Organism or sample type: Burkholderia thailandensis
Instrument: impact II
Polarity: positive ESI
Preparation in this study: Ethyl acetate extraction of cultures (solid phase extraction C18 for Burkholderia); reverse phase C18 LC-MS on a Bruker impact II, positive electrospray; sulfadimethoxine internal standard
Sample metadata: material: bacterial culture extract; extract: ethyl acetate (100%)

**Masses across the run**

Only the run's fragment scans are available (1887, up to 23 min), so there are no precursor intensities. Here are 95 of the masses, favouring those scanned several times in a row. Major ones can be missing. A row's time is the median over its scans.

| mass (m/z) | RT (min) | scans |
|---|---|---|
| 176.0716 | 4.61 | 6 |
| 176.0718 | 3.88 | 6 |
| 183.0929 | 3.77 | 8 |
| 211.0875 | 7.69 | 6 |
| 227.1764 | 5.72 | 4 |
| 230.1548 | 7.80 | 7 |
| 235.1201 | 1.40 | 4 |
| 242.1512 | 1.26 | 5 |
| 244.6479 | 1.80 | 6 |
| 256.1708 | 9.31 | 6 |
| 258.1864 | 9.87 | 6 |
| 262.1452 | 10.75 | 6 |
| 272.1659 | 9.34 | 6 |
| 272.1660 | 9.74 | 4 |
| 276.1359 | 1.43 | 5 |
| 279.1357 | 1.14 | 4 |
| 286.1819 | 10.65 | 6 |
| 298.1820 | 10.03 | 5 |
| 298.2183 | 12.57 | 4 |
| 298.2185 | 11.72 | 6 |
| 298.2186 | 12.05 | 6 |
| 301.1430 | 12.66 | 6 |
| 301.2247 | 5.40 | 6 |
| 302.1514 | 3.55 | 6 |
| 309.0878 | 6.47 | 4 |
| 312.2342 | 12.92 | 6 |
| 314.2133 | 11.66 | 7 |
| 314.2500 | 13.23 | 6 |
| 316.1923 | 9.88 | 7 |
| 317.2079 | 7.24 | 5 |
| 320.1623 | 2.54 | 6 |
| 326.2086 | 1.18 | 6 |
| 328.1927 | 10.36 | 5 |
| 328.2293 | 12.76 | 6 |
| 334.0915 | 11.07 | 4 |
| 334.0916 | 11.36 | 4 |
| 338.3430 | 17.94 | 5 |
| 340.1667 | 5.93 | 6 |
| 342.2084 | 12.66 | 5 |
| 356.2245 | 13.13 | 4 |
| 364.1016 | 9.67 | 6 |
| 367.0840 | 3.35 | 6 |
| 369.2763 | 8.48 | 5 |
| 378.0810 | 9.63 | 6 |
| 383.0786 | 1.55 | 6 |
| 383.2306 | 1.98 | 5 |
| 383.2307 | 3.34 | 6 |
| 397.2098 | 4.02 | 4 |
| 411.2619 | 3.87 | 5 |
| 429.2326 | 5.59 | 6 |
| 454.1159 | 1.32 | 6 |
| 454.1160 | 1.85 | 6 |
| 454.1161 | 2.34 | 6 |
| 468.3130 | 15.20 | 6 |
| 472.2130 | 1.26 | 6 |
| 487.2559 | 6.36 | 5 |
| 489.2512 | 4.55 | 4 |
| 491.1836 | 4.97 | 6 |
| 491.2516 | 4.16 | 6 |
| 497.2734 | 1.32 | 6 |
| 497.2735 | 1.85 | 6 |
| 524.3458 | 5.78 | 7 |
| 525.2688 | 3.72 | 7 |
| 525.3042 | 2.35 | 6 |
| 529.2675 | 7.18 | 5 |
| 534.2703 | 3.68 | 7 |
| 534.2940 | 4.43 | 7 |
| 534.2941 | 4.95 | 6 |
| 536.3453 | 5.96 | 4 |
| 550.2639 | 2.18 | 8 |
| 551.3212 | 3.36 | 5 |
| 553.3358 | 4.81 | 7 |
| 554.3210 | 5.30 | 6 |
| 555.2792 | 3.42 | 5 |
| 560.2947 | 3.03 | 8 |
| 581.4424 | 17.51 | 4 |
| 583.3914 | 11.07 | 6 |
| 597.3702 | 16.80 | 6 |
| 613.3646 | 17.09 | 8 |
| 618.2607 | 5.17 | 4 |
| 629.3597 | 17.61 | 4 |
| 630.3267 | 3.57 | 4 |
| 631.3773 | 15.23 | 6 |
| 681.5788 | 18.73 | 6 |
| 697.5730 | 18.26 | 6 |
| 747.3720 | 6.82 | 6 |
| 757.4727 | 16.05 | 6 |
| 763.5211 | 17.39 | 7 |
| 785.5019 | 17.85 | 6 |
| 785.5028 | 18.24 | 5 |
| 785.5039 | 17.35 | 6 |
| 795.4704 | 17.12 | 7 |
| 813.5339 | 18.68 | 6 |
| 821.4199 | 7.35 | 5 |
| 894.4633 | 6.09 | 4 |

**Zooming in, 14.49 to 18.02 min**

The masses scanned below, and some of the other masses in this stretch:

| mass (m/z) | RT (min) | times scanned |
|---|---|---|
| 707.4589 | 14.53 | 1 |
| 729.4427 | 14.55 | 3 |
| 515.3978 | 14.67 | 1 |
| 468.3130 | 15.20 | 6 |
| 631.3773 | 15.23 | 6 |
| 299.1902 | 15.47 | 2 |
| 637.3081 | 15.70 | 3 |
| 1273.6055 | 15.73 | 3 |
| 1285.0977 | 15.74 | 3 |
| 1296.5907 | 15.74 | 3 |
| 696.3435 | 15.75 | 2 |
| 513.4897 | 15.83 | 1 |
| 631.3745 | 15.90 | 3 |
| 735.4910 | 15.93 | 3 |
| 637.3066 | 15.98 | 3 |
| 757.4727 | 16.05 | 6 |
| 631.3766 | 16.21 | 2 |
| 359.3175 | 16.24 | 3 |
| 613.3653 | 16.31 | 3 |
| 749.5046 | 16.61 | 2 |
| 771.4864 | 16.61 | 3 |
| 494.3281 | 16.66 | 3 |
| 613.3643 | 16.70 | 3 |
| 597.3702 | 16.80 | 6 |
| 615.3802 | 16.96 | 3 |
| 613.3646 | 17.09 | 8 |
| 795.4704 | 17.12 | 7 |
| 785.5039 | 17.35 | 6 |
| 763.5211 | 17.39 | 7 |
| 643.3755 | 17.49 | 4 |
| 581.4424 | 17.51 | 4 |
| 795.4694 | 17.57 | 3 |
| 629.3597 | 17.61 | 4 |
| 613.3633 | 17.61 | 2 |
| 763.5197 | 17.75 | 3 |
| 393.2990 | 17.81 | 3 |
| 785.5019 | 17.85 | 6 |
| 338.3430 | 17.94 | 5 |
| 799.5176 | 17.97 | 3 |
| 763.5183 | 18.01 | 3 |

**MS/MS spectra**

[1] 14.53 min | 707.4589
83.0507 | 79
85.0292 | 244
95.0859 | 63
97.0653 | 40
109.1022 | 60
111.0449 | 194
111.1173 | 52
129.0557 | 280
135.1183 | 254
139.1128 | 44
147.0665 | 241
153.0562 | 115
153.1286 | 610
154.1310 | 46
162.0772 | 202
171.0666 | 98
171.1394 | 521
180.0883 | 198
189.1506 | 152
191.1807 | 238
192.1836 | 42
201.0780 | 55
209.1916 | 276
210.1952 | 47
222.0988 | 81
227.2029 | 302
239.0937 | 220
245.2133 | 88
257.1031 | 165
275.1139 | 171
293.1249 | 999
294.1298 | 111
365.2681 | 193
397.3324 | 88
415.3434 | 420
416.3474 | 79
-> Ion C36H67O13+, likely [M+H]+ of C36H66O13; structure open. Another ion of the same compound would help confirm this.
Annotated peaks: 85.0292 C4H5O2+ | 95.0859 C7H11+ | 97.0653 C6H9O+ | 109.1022 C8H13+ | 111.0449 C6H7O2+ | 111.1173 C8H15+ | 129.0557 C6H9O3+ | 139.1128 C9H15O+ | 147.0665 C6H11O4+ | 153.1286 C10H17O+ | 191.1807 C14H23+ | 257.1031 C12H17O6+ | 275.1139 C12H19O7+ | 293.1249 C12H21O8+ | 365.2681 C22H37O4+ | 397.3324 C24H45O4+ | 415.3434 C24H47O5+

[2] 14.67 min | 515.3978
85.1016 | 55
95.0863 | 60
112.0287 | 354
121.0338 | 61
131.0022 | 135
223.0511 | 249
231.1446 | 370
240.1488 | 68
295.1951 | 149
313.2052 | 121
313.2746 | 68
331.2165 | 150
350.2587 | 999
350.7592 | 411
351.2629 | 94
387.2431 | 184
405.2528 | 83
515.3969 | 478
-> Small ions: 95.0863 C7H11+, 85.1016 C6H13+.

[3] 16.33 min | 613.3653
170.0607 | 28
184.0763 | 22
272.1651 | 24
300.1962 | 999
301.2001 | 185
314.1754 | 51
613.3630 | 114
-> Tentative formulas, best first: C30H53N4O7S+ 0.15.

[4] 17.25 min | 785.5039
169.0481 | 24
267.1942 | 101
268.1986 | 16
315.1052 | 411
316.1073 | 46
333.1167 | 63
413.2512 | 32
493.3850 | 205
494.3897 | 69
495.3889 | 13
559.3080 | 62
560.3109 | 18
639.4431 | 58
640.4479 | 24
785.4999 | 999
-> [M+Na]+ of C40H74O13; probably CCCCCCCCCCCC(CC(=O)O)OC(=O)CC(CCCCCCCCCCC)OC1OC(C)C(O)C(O)C1OC1OC(C)C(O)C(O)C1O or a near isomer.
Annotated peaks: 169.0481 C6H10NaO4+ | 267.1942 C14H28NaO3+ | 315.1052 C12H20NaO8+ | 333.1167 C12H22NaO9+ | 413.2512 C20H38NaO7+ | 559.3080 C26H48NaO11+ | 639.4431 C34H64NaO9+ (C6H10O4 lost) | 785.4999 precursor

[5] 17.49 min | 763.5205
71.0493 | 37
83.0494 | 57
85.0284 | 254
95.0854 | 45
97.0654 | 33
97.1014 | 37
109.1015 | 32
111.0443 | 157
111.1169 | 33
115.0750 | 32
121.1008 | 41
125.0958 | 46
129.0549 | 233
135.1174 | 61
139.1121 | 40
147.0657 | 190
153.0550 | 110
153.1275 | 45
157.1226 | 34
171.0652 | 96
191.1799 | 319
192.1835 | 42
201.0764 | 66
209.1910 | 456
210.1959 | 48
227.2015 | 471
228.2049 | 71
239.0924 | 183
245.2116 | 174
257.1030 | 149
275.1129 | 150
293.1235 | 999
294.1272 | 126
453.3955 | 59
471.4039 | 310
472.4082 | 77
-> This mass peaks at the same time as that of scan 4, and together they fit one molecule, C40H74O13, as [M+Na]+ there and [M+H]+ here. [M+H]+ of C40H74O13; a weak lead is CCCCCCCCCCCC(CC(=O)O)OC(=O)CC(CCCCCCCCCCC)OC1OC(C)C(O)C(O)C1OC1OC(C)C(O)C(O)C1O or something close to it.
Annotated peaks: 83.0494 C5H7O+ | 85.0284 C4H5O2+ | 95.0854 C7H11+ | 111.0443 C6H7O2+ | 121.1008 C9H13+ | 125.0958 C8H13O+ | 129.0549 C6H9O3+ | 135.1174 C10H15+ | 147.0657 C6H11O4+ | 153.0550 C8H9O3+ | 153.1275 C10H17O+ | 171.0652 C8H11O4+ | 191.1799 C14H23+ | 201.0764 C9H13O5+ | 209.1910 C14H25O+ | 227.2015 C14H27O2+ | 239.0924 C12H15O5+ | 245.2116 C14H29O3+ | 257.1030 C12H17O6+ | 275.1129 C12H19O7+ | 293.1235 C12H21O8+ | 453.3955 C28H53O4+ | 471.4039 C28H55O5+

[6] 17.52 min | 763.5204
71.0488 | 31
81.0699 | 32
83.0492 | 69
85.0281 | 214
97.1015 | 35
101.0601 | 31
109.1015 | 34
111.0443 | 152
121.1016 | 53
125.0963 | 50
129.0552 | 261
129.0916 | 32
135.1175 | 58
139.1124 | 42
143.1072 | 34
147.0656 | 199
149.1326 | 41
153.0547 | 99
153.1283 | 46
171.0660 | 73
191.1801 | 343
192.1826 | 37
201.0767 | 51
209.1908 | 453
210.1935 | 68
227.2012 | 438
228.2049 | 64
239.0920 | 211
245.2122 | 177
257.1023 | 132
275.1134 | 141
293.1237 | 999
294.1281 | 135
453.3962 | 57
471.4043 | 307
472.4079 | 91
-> This mass peaks at the same time as that of scan 4, and the two masses fit one molecule, C40H74O13, as [M+Na]+ there and [M+H]+ here. [M+H]+ of C40H74O13; a weak lead is CCCCCCCCCCCC(CC(=O)O)OC(=O)CC(CCCCCCCCCCC)OC1OC(C)C(O)C(O)C1OC1OC(C)C(O)C(O)C1O or something close to it.
Annotated peaks: 83.0492 C5H7O+ | 85.0281 C4H5O2+ | 111.0443 C6H7O2+ | 121.1016 C9H13+ | 125.0963 C8H13O+ | 129.0552 C6H9O3+ | 135.1175 C10H15+ | 139.1124 C9H15O+ | 147.0656 C6H11O4+ | 149.1326 C11H17+ | 153.0547 C8H9O3+ | 153.1283 C10H17O+ | 171.0660 C8H11O4+ | 191.1801 C14H23+ | 201.0767 C9H13O5+ | 209.1908 C14H25O+ | 227.2012 C14H27O2+ | 239.0920 C12H15O5+ | 245.2122 C14H29O3+ | 257.1023 C12H17O6+ | 275.1134 C12H19O7+ | 293.1237 C12H21O8+ | 453.3962 C28H53O4+ | 471.4043 C28H55O5+

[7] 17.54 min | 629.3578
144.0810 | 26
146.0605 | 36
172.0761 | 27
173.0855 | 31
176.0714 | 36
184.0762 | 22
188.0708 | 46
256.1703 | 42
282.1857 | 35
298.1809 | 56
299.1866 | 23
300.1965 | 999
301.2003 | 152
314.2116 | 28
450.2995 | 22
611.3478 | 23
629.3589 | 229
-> Tentative formulas, best first: C33H49N4O8+ 0.22.

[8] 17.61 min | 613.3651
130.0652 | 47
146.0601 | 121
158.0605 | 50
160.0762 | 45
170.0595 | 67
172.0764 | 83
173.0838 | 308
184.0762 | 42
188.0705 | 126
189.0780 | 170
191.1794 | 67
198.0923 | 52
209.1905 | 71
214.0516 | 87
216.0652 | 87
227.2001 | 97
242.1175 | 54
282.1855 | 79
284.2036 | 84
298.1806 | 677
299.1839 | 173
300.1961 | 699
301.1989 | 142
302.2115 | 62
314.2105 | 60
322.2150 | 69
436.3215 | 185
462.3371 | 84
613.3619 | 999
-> Tentative formulas, best first: C30H53N4O7S+ 0.08. Small ions: 130.0652 C9H8N+.

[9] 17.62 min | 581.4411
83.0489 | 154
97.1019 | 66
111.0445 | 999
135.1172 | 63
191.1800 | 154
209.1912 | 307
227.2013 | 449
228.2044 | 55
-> Tentative formulas, best first: C32H62NaO7+ 0.49. Small ions: 135.1172 C10H15+, 111.0445 C6H7O2+, 97.1019 C7H13+.

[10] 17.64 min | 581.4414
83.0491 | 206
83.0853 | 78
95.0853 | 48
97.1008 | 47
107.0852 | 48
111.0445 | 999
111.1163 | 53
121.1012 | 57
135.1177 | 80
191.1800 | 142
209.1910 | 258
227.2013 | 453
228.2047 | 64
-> Tentative formulas, best first: C32H62NaO7+ 0.45. Small ions: 135.1177 C10H15+, 121.1012 C9H13+, 111.0445 C6H7O2+, 83.0853 C6H11+, 83.0491 C5H7O+.

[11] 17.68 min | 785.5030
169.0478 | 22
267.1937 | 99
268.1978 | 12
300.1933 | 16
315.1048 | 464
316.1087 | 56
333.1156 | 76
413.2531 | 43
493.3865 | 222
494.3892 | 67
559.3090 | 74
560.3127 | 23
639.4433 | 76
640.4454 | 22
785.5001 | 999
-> [M+Na]+ of C40H74O13; probably CCCCCCCCCCCC(CC(=O)O)OC(=O)CC(CCCCCCCCCCC)OC1OC(C)C(O)C(O)C1OC1OC(C)C(O)C(O)C1O or a near isomer. Class: Fatty Acyls.
Annotated peaks: 169.0478 C6H10NaO4+ | 267.1937 C14H28NaO3+ | 315.1048 C12H20NaO8+ | 333.1156 C12H22NaO9+ | 493.3865 C28H54NaO5+ | 559.3090 C26H48NaO11+ | 639.4433 C34H64NaO9+ (C6H10O4 lost) | 785.5001 precursor

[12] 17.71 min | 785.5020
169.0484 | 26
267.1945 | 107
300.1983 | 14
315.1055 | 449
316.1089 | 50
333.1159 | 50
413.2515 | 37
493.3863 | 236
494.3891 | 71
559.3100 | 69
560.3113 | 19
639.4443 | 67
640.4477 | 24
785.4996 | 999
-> [M+Na]+ of C40H74O13; probably CCCCCCCCCCCC(CC(=O)O)OC(=O)CC(CCCCCCCCCCC)OC1OC(C)C(O)C(O)C1OC1OC(C)C(O)C(O)C1O or a near isomer.
Annotated peaks: 169.0484 C6H10NaO4+ | 267.1945 C14H28NaO3+ | 315.1055 C12H20NaO8+ | 333.1159 C12H22NaO9+ | 413.2515 C20H38NaO7+ | 493.3863 C28H54NaO5+ | 559.3100 C26H48NaO11+ | 639.4443 C34H64NaO9+ (C6H10O4 lost) | 785.4996 precursor

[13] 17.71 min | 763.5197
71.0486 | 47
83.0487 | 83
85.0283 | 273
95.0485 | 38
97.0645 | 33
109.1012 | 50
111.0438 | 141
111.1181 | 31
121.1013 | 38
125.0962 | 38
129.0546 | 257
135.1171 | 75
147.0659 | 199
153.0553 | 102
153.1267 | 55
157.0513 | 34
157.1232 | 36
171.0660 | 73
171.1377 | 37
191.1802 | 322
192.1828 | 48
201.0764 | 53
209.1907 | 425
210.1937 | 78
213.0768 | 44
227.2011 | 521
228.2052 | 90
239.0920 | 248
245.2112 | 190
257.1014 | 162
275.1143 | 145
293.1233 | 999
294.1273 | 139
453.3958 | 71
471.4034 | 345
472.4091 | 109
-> [M+H]+ of C40H74O13; a weak lead is CCCCCCCCCCCC(CC(=O)O)OC(=O)CC(CCCCCCCCCCC)OC1OC(C)C(O)C(O)C1OC1OC(C)C(O)C(O)C1O or something close to it.
Annotated peaks: 71.0486 C4H7O+ | 83.0487 C5H7O+ | 85.0283 C4H5O2+ | 109.1012 C8H13+ | 111.0438 C6H7O2+ | 129.0546 C6H9O3+ | 135.1171 C10H15+ | 147.0659 C6H11O4+ | 153.0553 C8H9O3+ | 171.0660 C8H11O4+ | 191.1802 C14H23+ | 201.0764 C9H13O5+ | 209.1907 C14H25O+ | 213.0768 C10H13O5+ | 227.2011 C14H27O2+ | 239.0920 C12H15O5+ | 245.2112 C14H29O3+ | 275.1143 C12H19O7+ | 293.1233 C12H21O8+ | 453.3958 C28H53O4+

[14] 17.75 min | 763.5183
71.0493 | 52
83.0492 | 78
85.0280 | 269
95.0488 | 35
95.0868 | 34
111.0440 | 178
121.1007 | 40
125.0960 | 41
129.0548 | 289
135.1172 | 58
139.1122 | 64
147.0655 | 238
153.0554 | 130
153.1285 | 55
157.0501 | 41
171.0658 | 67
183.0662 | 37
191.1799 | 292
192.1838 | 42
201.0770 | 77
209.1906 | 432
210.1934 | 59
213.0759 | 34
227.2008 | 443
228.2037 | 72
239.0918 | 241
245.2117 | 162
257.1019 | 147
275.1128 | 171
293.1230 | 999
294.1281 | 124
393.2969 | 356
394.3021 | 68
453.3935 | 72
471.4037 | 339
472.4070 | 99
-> Small ions: 171.0658 C8H11O4+, 153.0554 C8H9O3+, 147.0655 C6H11O4+, 139.1122 C9H15O+, 135.1172 C10H15+, 129.0548 C6H9O3+, 85.0280 C4H5O2+, 83.0492 C5H7O+, 71.0493 C4H7O+.

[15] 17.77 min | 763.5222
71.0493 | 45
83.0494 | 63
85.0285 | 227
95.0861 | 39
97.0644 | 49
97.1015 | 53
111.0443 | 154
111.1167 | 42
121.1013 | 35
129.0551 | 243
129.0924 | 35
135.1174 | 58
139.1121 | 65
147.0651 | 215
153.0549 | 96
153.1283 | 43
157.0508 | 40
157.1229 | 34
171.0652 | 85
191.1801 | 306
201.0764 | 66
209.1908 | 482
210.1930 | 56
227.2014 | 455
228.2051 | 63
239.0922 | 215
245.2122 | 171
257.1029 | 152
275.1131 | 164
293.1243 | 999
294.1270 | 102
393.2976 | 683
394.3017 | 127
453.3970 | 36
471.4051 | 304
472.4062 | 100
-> [M+H]+ of C40H74O13; a weak lead is CCCCCCCCCCCC(CC(=O)O)OC(=O)CC(CCCCCCCCCCC)OC1OC(C)C(O)C(O)C1OC1OC(C)C(O)C(O)C1O or something close to it.
Annotated peaks: 71.0493 C4H7O+ | 83.0494 C5H7O+ | 85.0285 C4H5O2+ | 97.0644 C6H9O+ | 97.1015 C7H13+ | 111.0443 C6H7O2+ | 111.1167 C8H15+ | 129.0551 C6H9O3+ | 135.1174 C10H15+ | 139.1121 C9H15O+ | 147.0651 C6H11O4+ | 153.0549 C8H9O3+ | 153.1283 C10H17O+ | 157.0508 C7H9O4+ | 171.0652 C8H11O4+ | 191.1801 C14H23+ | 201.0764 C9H13O5+ | 209.1908 C14H25O+ | 227.2014 C14H27O2+ | 239.0922 C12H15O5+ | 245.2122 C14H29O3+ | 257.1029 C12H17O6+ | 275.1131 C12H19O7+ | 293.1243 C12H21O8+ | 471.4051 C28H55O5+

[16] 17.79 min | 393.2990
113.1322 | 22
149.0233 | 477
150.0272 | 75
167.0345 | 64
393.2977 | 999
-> Ion C22H42NaO4+, likely [M+Na]+ of C22H42O4; structure open.

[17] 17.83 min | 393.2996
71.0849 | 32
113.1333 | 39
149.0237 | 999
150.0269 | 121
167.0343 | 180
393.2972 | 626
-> Ion C22H42NaO4+, likely [M+Na]+ of C22H42O4; structure open.

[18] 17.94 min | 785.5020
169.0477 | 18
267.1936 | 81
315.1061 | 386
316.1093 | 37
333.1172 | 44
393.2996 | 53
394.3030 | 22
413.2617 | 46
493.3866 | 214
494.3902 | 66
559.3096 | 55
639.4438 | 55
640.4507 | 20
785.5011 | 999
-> [M+Na]+ of C40H74O13; probably CCCCCCCCCCCC(CC(=O)O)OC(=O)CC(CCCCCCCCCCC)OC1OC(C)C(O)C(O)C1OC1OC(C)C(O)C(O)C1O or a near isomer.
Annotated peaks: 169.0477 C6H10NaO4+ | 267.1936 C14H28NaO3+ | 315.1061 C12H20NaO8+ | 333.1172 C12H22NaO9+ | 493.3866 C28H54NaO5+ | 559.3096 C26H48NaO11+ | 639.4438 C34H64NaO9+ (C6H10O4 lost) | 785.5011 precursor

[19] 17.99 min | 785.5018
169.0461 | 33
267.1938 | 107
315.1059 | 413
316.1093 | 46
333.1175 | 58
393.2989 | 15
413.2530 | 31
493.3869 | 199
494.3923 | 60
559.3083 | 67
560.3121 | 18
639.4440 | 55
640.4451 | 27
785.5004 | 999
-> [M+Na]+ of C40H74O13; probably CCCCCCCCCCCC(CC(=O)O)OC(=O)CC(CCCCCCCCCCC)OC1OC(C)C(O)C(O)C1OC1OC(C)C(O)C(O)C1O or a near isomer. Class: Fatty Acyls.
Annotated peaks: 267.1938 C14H28NaO3+ | 315.1059 C12H20NaO8+ | 493.3869 C28H54NaO5+ | 559.3083 C26H48NaO11+ | 639.4440 C34H64NaO9+ (C6H10O4 lost) | 785.5004 precursor

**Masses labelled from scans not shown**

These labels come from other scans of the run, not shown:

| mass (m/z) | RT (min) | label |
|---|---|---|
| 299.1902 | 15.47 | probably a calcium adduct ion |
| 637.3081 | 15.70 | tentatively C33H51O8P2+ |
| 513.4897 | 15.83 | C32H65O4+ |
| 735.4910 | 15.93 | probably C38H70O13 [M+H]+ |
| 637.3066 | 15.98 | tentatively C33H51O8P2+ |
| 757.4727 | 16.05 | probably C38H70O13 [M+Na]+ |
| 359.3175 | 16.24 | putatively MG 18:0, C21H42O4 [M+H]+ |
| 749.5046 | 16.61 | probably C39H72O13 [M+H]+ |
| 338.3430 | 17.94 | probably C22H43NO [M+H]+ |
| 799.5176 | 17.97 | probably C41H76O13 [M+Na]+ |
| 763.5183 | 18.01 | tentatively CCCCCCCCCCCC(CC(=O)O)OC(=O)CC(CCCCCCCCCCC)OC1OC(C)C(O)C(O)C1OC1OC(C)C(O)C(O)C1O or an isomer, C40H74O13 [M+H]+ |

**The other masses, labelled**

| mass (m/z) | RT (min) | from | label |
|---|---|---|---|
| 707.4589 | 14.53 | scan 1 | probably C36H66O13 [M+H]+ |
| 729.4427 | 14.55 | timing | probably [M+Na]+ of the molecule that gives 707.4589 (C36H66O13) |
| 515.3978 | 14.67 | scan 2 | unassigned |
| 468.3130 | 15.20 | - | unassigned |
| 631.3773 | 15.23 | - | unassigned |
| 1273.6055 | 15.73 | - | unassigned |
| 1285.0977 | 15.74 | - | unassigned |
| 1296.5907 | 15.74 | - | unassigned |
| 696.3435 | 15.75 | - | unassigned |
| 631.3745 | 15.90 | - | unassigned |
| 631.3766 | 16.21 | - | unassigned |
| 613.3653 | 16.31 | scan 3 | unassigned |
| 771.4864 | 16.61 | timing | probably [M+Na]+ of the molecule that gives 749.5046 (C39H72O13) |
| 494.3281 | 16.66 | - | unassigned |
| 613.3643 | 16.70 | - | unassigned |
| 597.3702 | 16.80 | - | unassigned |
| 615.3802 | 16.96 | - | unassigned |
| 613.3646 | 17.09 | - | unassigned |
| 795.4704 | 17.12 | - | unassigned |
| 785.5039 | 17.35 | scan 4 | likely CCCCCCCCCCCC(CC(=O)O)OC(=O)CC(CCCCCCCCCCC)OC1OC(C)C(O)C(O)C1OC1OC(C)C(O)C(O)C1O or an isomer, C40H74O13 [M+Na]+ |
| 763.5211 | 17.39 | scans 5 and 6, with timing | probably [M+H]+ of the molecule that gives 785.5039 (C40H74O13) |
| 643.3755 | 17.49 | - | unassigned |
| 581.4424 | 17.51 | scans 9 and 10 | unassigned |
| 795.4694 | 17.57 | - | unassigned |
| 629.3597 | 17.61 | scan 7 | unassigned |
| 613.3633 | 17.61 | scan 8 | unassigned |
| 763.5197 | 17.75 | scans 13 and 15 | tentatively CCCCCCCCCCCC(CC(=O)O)OC(=O)CC(CCCCCCCCCCC)OC1OC(C)C(O)C(O)C1OC1OC(C)C(O)C(O)C1O or an isomer, C40H74O13 [M+H]+ |
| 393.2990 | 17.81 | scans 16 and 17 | probably C22H42O4 [M+Na]+ |
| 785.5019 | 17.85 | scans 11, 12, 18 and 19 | likely CCCCCCCCCCCC(CC(=O)O)OC(=O)CC(CCCCCCCCCCC)OC1OC(C)C(O)C(O)C1OC1OC(C)C(O)C(O)C1O or an isomer, C40H74O13 [M+Na]+ |

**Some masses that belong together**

- At 14.53 min, 2 masses probably come from one molecule, C36H66O13: 707.4589 [M+H]+ and 729.4427 [M+Na]+.
- At 16.61 min, 2 masses probably come from one molecule, C39H72O13: 749.5046 [M+H]+ and 771.4864 [M+Na]+.
- At 17.35 min, 2 masses probably come from one molecule, likely CCCCCCCCCCCC(CC(=O)O)OC(=O)CC(CCCCCCCCCCC)OC1OC(C)C(O)C(O)C1OC1OC(C)C(O)C(O)C1O or an isomer (C40H74O13): 785.5039 [M+Na]+ and 763.5211 [M+H]+.